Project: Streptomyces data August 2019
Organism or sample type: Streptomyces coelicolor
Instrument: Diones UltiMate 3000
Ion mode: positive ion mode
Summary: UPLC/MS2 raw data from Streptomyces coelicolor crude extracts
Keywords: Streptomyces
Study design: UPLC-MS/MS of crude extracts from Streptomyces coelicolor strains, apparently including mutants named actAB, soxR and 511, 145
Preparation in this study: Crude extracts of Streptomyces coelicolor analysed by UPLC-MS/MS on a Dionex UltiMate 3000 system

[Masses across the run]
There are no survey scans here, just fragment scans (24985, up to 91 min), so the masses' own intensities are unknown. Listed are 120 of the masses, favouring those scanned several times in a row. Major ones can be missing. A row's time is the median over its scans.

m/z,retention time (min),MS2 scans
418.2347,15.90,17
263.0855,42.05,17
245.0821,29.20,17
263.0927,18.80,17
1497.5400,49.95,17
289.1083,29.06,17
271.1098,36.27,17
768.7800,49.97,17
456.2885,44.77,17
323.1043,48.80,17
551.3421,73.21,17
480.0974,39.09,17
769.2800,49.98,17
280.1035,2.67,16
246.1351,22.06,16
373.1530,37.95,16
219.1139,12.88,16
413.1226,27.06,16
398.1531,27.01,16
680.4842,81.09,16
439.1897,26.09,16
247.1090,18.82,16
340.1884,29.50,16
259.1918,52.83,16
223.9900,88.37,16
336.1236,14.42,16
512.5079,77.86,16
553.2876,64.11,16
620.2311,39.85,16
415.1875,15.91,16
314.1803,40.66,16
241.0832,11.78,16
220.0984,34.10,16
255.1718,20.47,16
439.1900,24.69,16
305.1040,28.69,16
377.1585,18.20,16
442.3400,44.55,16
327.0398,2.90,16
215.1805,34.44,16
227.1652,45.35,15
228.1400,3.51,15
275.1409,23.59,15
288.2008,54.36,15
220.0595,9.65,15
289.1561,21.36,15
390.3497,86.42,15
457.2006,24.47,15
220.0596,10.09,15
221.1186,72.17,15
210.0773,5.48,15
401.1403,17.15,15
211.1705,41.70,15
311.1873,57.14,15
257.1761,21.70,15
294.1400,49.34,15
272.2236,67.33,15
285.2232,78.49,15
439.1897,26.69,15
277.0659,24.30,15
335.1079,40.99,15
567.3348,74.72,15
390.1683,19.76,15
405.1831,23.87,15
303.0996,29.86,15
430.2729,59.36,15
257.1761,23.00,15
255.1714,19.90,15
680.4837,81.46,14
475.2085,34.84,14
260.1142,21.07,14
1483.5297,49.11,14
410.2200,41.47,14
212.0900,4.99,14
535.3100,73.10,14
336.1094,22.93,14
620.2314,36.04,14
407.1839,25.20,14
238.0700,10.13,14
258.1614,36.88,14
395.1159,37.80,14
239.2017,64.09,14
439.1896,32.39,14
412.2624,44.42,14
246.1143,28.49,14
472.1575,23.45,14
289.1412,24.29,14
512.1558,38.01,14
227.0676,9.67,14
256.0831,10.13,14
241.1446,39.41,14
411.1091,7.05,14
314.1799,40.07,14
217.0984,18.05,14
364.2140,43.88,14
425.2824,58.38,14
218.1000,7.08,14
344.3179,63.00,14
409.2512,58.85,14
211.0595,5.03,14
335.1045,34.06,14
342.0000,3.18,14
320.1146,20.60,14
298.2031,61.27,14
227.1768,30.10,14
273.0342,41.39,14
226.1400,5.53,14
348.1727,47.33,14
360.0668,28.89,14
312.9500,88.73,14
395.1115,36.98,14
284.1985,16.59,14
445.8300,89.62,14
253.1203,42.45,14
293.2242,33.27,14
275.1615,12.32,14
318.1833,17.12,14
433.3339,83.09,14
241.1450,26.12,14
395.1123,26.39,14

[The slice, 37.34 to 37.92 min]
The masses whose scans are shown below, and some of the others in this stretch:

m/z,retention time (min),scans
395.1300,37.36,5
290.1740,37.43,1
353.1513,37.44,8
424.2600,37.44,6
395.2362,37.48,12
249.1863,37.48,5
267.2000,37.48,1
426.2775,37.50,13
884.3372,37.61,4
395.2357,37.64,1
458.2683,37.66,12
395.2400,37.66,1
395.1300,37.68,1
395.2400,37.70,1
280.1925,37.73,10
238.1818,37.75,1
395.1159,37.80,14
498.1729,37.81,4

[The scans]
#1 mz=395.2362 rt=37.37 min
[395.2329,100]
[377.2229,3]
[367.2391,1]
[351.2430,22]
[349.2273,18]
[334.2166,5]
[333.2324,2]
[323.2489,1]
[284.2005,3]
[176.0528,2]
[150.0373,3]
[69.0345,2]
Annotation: Best ion formula, uncertain: C24H31N2O3+. Estimated probability 0.53.
Annotated peaks: m/z 69.0345 C4H5O+; m/z 284.2005 C19H26NO+; m/z 323.2489 C22H31N2+; m/z 333.2324 C23H29N2+; m/z 334.2166 C23H28NO+; m/z 349.2273 C23H29N2O+; m/z 351.2430 C23H31N2O+; m/z 367.2391 C23H31N2O2+; m/z 377.2229 C24H29N2O2+; m/z 395.2329 C24H31N2O3+ precursor

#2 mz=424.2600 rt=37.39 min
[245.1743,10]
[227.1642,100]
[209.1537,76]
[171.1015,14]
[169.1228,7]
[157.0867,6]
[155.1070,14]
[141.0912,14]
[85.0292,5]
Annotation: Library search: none. No formula scored well. Small ions: 157.0867 C8H13O3+, 85.0292 C4H5O2+.

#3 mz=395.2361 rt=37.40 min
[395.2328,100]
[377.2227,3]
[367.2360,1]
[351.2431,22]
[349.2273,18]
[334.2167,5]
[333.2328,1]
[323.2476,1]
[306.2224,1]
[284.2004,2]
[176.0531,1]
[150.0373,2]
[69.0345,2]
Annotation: Best ion formula, uncertain: C24H31N2O3+. Estimated probability 0.53.
Annotated peaks: m/z 69.0345 C4H5O+; m/z 284.2004 C19H26NO+; m/z 306.2224 C22H28N+; m/z 323.2476 C22H31N2+; m/z 333.2328 C23H29N2+; m/z 334.2167 C23H28NO+; m/z 349.2273 C23H29N2O+; m/z 351.2431 C23H31N2O+; m/z 377.2227 C24H29N2O2+; m/z 395.2328 C24H31N2O3+ precursor

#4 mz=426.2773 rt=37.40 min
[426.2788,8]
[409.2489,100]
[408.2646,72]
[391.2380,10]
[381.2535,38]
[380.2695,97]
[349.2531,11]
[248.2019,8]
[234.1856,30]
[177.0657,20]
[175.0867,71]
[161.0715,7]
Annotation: Ion formula C25H36N3O3+; adduct and structure open. Estimated probability 1.00.
Annotated peaks: m/z 161.0715 C9H9N2O+; m/z 175.0867 C10H11N2O+; m/z 177.0657 C9H9N2O2+; m/z 234.1856 C15H24NO+; m/z 248.2019 C16H26NO+; m/z 380.2695 C24H34N3O+; m/z 381.2535 C24H33N2O2+; m/z 391.2380 C25H31N2O2+; m/z 408.2646 C25H34N3O2+; m/z 409.2489 C25H33N2O3+; m/z 426.2788 C25H36N3O3+ precursor

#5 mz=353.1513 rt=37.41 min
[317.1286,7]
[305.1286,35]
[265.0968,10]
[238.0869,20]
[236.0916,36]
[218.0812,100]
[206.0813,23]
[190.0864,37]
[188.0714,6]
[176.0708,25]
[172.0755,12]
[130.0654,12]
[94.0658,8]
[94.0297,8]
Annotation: Ion C20H21N2O4+, likely [M+H]+ of C20H20N2O4; structure open. Estimated probability 0.93.
Annotated peaks: m/z 94.0297 C5H4NO+; m/z 94.0658 C6H8N+; m/z 130.0654 C9H8N+; m/z 172.0755 C11H10NO+; m/z 176.0708 C10H10NO2+; m/z 188.0714 C11H10NO2+; m/z 190.0864 C11H12NO2+; m/z 206.0813 C11H12NO3+; m/z 218.0812 C12H12NO3+; m/z 236.0916 C12H14NO4+; m/z 238.0869 C15H12NO2+; m/z 265.0968 C16H13N2O2+; m/z 305.1286 C19H17N2O2+; m/z 317.1286 C20H17N2O2+

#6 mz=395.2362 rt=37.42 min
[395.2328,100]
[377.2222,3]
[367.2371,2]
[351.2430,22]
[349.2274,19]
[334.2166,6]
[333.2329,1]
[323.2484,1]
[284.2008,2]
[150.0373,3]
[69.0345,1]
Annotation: Best ion formula, uncertain: C24H31N2O3+. Estimated probability 0.53.
Annotated peaks: m/z 69.0345 C4H5O+; m/z 284.2008 C19H26NO+; m/z 323.2484 C22H31N2+; m/z 333.2329 C23H29N2+; m/z 334.2166 C23H28NO+; m/z 349.2274 C23H29N2O+; m/z 351.2430 C23H31N2O+; m/z 367.2371 C23H31N2O2+; m/z 377.2222 C24H29N2O2+; m/z 395.2328 C24H31N2O3+ precursor

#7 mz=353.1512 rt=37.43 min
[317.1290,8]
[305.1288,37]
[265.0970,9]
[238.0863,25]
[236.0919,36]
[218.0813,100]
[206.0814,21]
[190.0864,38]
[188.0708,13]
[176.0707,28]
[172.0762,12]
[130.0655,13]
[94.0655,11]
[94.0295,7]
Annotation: Ion C20H21N2O4+, likely [M+H]+ of C20H20N2O4; structure open. Estimated probability 0.92.
Annotated peaks: m/z 94.0295 C5H4NO+; m/z 94.0655 C6H8N+; m/z 130.0655 C9H8N+; m/z 172.0762 C11H10NO+; m/z 176.0707 C10H10NO2+; m/z 188.0708 C11H10NO2+; m/z 190.0864 C11H12NO2+; m/z 206.0814 C11H12NO3+; m/z 218.0813 C12H12NO3+; m/z 236.0919 C12H14NO4+; m/z 238.0863 C15H12NO2+; m/z 265.0970 C16H13N2O2+; m/z 305.1288 C19H17N2O2+; m/z 317.1290 C20H17N2O2+

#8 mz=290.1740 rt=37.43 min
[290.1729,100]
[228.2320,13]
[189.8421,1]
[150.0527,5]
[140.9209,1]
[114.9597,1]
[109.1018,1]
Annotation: Ion C15H25NNaO3+, likely [M+Na]+ of C15H25NO3; structure open.

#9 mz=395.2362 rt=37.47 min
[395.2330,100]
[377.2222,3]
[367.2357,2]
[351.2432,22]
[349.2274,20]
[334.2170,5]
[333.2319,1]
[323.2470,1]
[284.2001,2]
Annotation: Best ion formula, uncertain: C24H31N2O3+. Estimated probability 0.53.
Annotated peaks: m/z 284.2001 C19H26NO+; m/z 333.2319 C23H29N2+; m/z 334.2170 C23H28NO+; m/z 349.2274 C23H29N2O+; m/z 351.2432 C23H31N2O+; m/z 377.2222 C24H29N2O2+; m/z 395.2330 C24H31N2O3+ precursor

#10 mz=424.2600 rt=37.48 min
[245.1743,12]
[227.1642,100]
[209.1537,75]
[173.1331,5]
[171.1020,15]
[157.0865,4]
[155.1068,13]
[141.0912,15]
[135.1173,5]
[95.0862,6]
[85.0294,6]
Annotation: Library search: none. No formula scored well. Small ions: 135.1173 C10H15+, 95.0862 C7H11+, 85.0294 C4H5O2+.

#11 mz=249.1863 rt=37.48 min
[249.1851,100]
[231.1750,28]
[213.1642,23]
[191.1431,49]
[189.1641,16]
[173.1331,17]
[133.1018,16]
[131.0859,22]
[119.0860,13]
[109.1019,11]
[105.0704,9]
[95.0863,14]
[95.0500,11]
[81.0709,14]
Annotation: Ion formula C16H25O2+; adduct and structure open. Estimated probability 1.00.
Annotated peaks: m/z 81.0709 C6H9+; m/z 95.0500 C6H7O+; m/z 95.0863 C7H11+; m/z 105.0704 C8H9+; m/z 109.1019 C8H13+; m/z 119.0860 C9H11+; m/z 131.0859 C10H11+; m/z 133.1018 C10H13+; m/z 173.1331 C13H17+; m/z 189.1641 C14H21+; m/z 191.1431 C13H19O+; m/z 213.1642 C16H21+; m/z 231.1750 C16H23O+; m/z 249.1851 C16H25O2+ precursor

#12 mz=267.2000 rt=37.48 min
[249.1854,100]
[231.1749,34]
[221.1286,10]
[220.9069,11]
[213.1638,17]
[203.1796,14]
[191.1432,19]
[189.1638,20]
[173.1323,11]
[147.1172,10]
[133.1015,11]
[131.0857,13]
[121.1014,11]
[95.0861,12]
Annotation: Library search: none. No formula scored well.

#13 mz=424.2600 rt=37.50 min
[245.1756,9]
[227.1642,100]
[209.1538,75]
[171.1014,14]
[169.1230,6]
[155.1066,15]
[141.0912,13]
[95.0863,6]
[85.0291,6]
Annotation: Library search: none. No formula scored well. Small ions: 169.1230 C10H17O2+, 95.0863 C7H11+, 85.0291 C4H5O2+.

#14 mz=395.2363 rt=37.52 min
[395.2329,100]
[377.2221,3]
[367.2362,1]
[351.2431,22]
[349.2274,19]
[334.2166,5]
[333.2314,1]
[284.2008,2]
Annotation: Best ion formula, uncertain: C24H31N2O3+. Estimated probability 0.53.
Annotated peaks: m/z 284.2008 C19H26NO+; m/z 334.2166 C23H28NO+; m/z 349.2274 C23H29N2O+; m/z 351.2431 C23H31N2O+; m/z 377.2221 C24H29N2O2+; m/z 395.2329 C24H31N2O3+ precursor

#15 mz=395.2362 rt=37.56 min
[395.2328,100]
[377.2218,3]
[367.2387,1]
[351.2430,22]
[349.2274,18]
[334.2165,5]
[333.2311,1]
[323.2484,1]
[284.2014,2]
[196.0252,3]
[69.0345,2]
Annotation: Best ion formula, uncertain: C24H31N2O3+. Estimated probability 0.53.
Annotated peaks: m/z 69.0345 C4H5O+; m/z 284.2014 C19H26NO+; m/z 323.2484 C22H31N2+; m/z 334.2165 C23H28NO+; m/z 349.2274 C23H29N2O+; m/z 351.2430 C23H31N2O+; m/z 367.2387 C23H31N2O2+; m/z 377.2218 C24H29N2O2+; m/z 395.2328 C24H31N2O3+ precursor

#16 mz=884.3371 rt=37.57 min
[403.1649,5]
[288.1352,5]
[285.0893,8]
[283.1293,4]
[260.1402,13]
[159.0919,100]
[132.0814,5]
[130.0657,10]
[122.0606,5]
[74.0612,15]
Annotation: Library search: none. No formula scored well. Small ions: 159.0919 C10H11N2+, 130.0657 C9H8N+.

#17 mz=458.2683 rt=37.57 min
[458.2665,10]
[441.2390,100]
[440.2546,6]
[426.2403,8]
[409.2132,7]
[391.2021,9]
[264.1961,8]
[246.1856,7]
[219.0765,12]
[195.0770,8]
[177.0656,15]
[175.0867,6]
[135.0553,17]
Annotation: Ion formula C25H36N3O5+; adduct and structure open. Estimated probability 0.99.
Annotated peaks: m/z 135.0553 C7H7N2O+; m/z 175.0867 C10H11N2O+; m/z 177.0656 C9H9N2O2+; m/z 195.0770 C9H11N2O3+; m/z 219.0765 C11H11N2O3+; m/z 246.1856 C16H24NO+; m/z 264.1961 C16H26NO2+; m/z 391.2021 C24H27N2O3+; m/z 409.2132 C24H29N2O4+; m/z 426.2403 C24H32N3O4+; m/z 440.2546 C25H34N3O4+; m/z 441.2390 C25H33N2O5+; m/z 458.2665 C25H36N3O5+ precursor

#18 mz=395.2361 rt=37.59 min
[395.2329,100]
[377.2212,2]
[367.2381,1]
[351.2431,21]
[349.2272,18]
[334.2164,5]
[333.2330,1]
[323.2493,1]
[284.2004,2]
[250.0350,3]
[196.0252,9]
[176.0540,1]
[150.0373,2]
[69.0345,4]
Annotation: Best ion formula, uncertain: C24H31N2O3+. Estimated probability 0.53.
Annotated peaks: m/z 69.0345 C4H5O+; m/z 284.2004 C19H26NO+; m/z 323.2493 C22H31N2+; m/z 333.2330 C23H29N2+; m/z 334.2164 C23H28NO+; m/z 349.2272 C23H29N2O+; m/z 351.2431 C23H31N2O+; m/z 367.2381 C23H31N2O2+; m/z 395.2329 C24H31N2O3+ precursor

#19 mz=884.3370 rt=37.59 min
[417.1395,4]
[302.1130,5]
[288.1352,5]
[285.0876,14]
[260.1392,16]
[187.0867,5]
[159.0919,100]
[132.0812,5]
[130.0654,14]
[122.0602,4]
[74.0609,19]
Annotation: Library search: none. No formula scored well. Small ions: 159.0919 C10H11N2+, 130.0654 C9H8N+, 74.0609 C3H8NO+.

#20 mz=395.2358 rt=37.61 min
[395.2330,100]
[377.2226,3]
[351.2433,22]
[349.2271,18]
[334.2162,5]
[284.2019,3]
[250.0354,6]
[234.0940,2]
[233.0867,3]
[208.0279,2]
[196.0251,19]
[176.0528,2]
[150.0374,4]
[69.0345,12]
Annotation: Ion formula C24H31N2O3+; adduct and structure open. A better scan would help confirm this. Estimated probability 0.95.
Annotated peaks: m/z 69.0345 C4H5O+; m/z 284.2019 C19H26NO+; m/z 334.2162 C23H28NO+; m/z 349.2271 C23H29N2O+; m/z 351.2433 C23H31N2O+; m/z 377.2226 C24H29N2O2+; m/z 395.2330 C24H31N2O3+ precursor

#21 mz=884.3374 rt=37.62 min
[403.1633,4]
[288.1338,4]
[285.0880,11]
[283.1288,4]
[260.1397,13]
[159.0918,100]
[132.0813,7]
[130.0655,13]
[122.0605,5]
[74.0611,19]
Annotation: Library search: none. No formula scored well. Small ions: 159.0918 C10H11N2+, 132.0813 C9H10N+, 130.0655 C9H8N+, 74.0611 C3H8NO+.

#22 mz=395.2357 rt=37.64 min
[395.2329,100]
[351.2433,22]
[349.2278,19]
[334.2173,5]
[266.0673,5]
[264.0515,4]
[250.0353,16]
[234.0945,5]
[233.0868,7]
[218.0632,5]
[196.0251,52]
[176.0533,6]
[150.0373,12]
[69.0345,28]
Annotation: Ion formula C24H31N2O3+; adduct and structure open. A better scan would help confirm this.

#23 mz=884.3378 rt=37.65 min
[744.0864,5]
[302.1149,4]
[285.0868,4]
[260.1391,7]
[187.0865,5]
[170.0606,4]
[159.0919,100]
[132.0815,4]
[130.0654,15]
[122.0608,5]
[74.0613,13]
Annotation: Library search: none. No formula scored well. Small ions: 159.0919 C10H11N2+, 130.0654 C9H8N+, 122.0608 C7H8NO+.

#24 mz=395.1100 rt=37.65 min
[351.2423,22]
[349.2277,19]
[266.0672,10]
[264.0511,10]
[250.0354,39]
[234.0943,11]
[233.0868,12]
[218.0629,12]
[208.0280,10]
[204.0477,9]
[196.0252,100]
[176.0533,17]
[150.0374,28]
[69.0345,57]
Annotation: Best ion formula, uncertain: C18H23N2O4S2+. A better scan would help confirm this. Estimated probability 0.55.
Annotated peaks: m/z 69.0345 C4H5O+; m/z 150.0374 C8H8NS+; m/z 176.0533 C10H10NS+; m/z 196.0252 C9H10NS2+; m/z 204.0477 C11H10NOS+; m/z 218.0629 C12H12NOS+; m/z 233.0868 C13H15NOS+•; m/z 234.0943 C13H16NOS+; m/z 250.0354 C12H12NOS2+; m/z 264.0511 C13H14NOS2+; m/z 266.0672 C13H16NOS2+

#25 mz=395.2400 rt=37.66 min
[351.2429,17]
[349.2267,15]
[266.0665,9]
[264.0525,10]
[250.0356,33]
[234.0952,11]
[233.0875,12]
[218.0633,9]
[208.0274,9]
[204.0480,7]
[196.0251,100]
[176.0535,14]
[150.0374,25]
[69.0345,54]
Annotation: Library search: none. No formula scored well. Small ions: 69.0345 C4H5O+.

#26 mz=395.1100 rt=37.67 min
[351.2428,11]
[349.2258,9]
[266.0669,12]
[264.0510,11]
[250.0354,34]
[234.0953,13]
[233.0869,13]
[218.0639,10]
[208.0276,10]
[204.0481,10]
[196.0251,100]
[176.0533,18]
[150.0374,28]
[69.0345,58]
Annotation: Ion C18H23N2O4S2+, likely [M+H]+ of C18H22N2O4S2; structure open. A better scan would help confirm this. Estimated probability 0.71.
Annotated peaks: m/z 69.0345 C4H5O+; m/z 150.0374 C8H8NS+; m/z 176.0533 C10H10NS+; m/z 196.0251 C9H10NS2+; m/z 204.0481 C11H10NOS+; m/z 218.0639 C12H12NOS+; m/z 233.0869 C13H15NOS+•; m/z 234.0953 C13H16NOS+; m/z 250.0354 C12H12NOS2+; m/z 264.0510 C13H14NOS2+; m/z 266.0669 C13H16NOS2+

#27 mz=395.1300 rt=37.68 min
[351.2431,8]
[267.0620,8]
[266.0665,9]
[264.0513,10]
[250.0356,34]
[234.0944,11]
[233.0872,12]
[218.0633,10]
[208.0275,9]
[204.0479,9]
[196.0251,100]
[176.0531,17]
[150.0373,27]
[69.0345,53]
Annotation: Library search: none. Candidate ion formulas, none certain: C18H23N2O6S+, score 0.14. Small ions: 69.0345 C4H5O+.

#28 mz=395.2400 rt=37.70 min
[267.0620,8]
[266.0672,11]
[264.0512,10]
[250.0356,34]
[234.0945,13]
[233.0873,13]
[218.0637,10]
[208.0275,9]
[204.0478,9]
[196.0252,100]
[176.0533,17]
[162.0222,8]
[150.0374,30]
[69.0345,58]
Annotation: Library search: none. No formula scored well. Small ions: 69.0345 C4H5O+.

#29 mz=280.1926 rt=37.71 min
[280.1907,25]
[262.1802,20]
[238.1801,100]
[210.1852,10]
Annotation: Ion C16H26NO3+, likely [M+H]+ of C16H25NO3; structure open. Estimated probability 0.96.
Annotated peaks: m/z 210.1852 C13H24NO+; m/z 238.1801 C14H24NO2+; m/z 262.1802 C16H24NO2+; m/z 280.1907 C16H26NO3+ precursor

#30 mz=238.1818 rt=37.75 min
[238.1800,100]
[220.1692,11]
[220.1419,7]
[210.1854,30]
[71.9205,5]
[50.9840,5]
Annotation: Ion formula C14H24NO2+; adduct and structure open. Estimated probability 0.96.
Annotated peaks: m/z 210.1854 C13H24NO+; m/z 220.1692 C14H22NO+; m/z 238.1800 C14H24NO2+ precursor
Structure candidates, most likely first: CCN(CC)C(=O)C1CCC(C)(C(=O)O)C1(C)C as [M+H-H2O]+ (0.17); CCC1CCCCCC1C(=CNC=O)C(C)=O as [M+H]+ (0.04); CC(C)C=C1CC(C)(O)C2CCCCN2C1=O as [M+H]+ (0.04); other (0.75)

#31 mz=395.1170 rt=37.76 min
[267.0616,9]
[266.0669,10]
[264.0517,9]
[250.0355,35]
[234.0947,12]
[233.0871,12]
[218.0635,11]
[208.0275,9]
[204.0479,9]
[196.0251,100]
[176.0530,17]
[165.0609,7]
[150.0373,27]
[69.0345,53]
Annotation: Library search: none. No formula scored well. Small ions: 69.0345 C4H5O+.

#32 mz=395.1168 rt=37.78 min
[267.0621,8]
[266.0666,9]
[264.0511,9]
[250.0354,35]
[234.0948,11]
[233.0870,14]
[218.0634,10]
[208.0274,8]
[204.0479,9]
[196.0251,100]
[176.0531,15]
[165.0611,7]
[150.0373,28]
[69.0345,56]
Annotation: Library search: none. No formula scored well. Small ions: 69.0345 C4H5O+.

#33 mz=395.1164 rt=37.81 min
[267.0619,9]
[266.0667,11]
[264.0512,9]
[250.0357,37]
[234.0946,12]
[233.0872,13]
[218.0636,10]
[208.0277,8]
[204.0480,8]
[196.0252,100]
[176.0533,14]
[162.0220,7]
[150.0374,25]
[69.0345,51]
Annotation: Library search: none. No formula scored well. Small ions: 69.0345 C4H5O+.

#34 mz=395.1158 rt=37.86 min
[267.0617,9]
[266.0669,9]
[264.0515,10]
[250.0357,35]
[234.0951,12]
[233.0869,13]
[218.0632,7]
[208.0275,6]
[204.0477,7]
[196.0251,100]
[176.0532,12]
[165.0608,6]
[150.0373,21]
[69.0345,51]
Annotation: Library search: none. No formula scored well. Small ions: 69.0345 C4H5O+.

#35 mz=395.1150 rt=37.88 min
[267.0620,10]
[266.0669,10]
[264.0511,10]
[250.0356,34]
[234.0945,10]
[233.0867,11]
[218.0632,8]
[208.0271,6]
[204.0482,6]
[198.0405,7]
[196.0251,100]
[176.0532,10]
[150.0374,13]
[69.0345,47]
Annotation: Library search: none. Candidate ion formulas, none certain: C14H23N2O9S+, score 0.11. Small ions: 69.0345 C4H5O+.

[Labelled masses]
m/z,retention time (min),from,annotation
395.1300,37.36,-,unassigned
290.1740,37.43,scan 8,probably C15H25NO3 [M+Na]+
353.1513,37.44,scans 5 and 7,probably C20H20N2O4 [M+H]+
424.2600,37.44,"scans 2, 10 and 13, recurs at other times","unassigned (perhaps background, or a peak's tail)"
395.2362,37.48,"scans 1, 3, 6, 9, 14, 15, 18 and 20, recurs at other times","tentatively C24H31N2O3+ (perhaps background, or a peak's tail)"
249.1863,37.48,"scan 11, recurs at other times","C16H25O2+ (perhaps background, or a peak's tail)"
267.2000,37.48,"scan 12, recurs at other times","unassigned (perhaps background, or a peak's tail)"
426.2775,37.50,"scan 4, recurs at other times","C25H36N3O3+ (perhaps background, or a peak's tail)"
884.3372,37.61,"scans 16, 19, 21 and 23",unassigned
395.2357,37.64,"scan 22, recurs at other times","probably C24H31N2O3+ (perhaps background, or a peak's tail)"
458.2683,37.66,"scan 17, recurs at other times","C25H36N3O5+ (perhaps background, or a peak's tail)"
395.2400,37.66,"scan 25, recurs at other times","unassigned (perhaps background, or a peak's tail)"
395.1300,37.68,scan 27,unassigned
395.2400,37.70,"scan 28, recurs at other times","unassigned (perhaps background, or a peak's tail)"
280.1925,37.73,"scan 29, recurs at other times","probably C16H25NO3 [M+H]+ (perhaps background, or a peak's tail)"
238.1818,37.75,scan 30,C14H24NO2+
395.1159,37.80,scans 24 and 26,probably C18H22N2O4S2 [M+H]+
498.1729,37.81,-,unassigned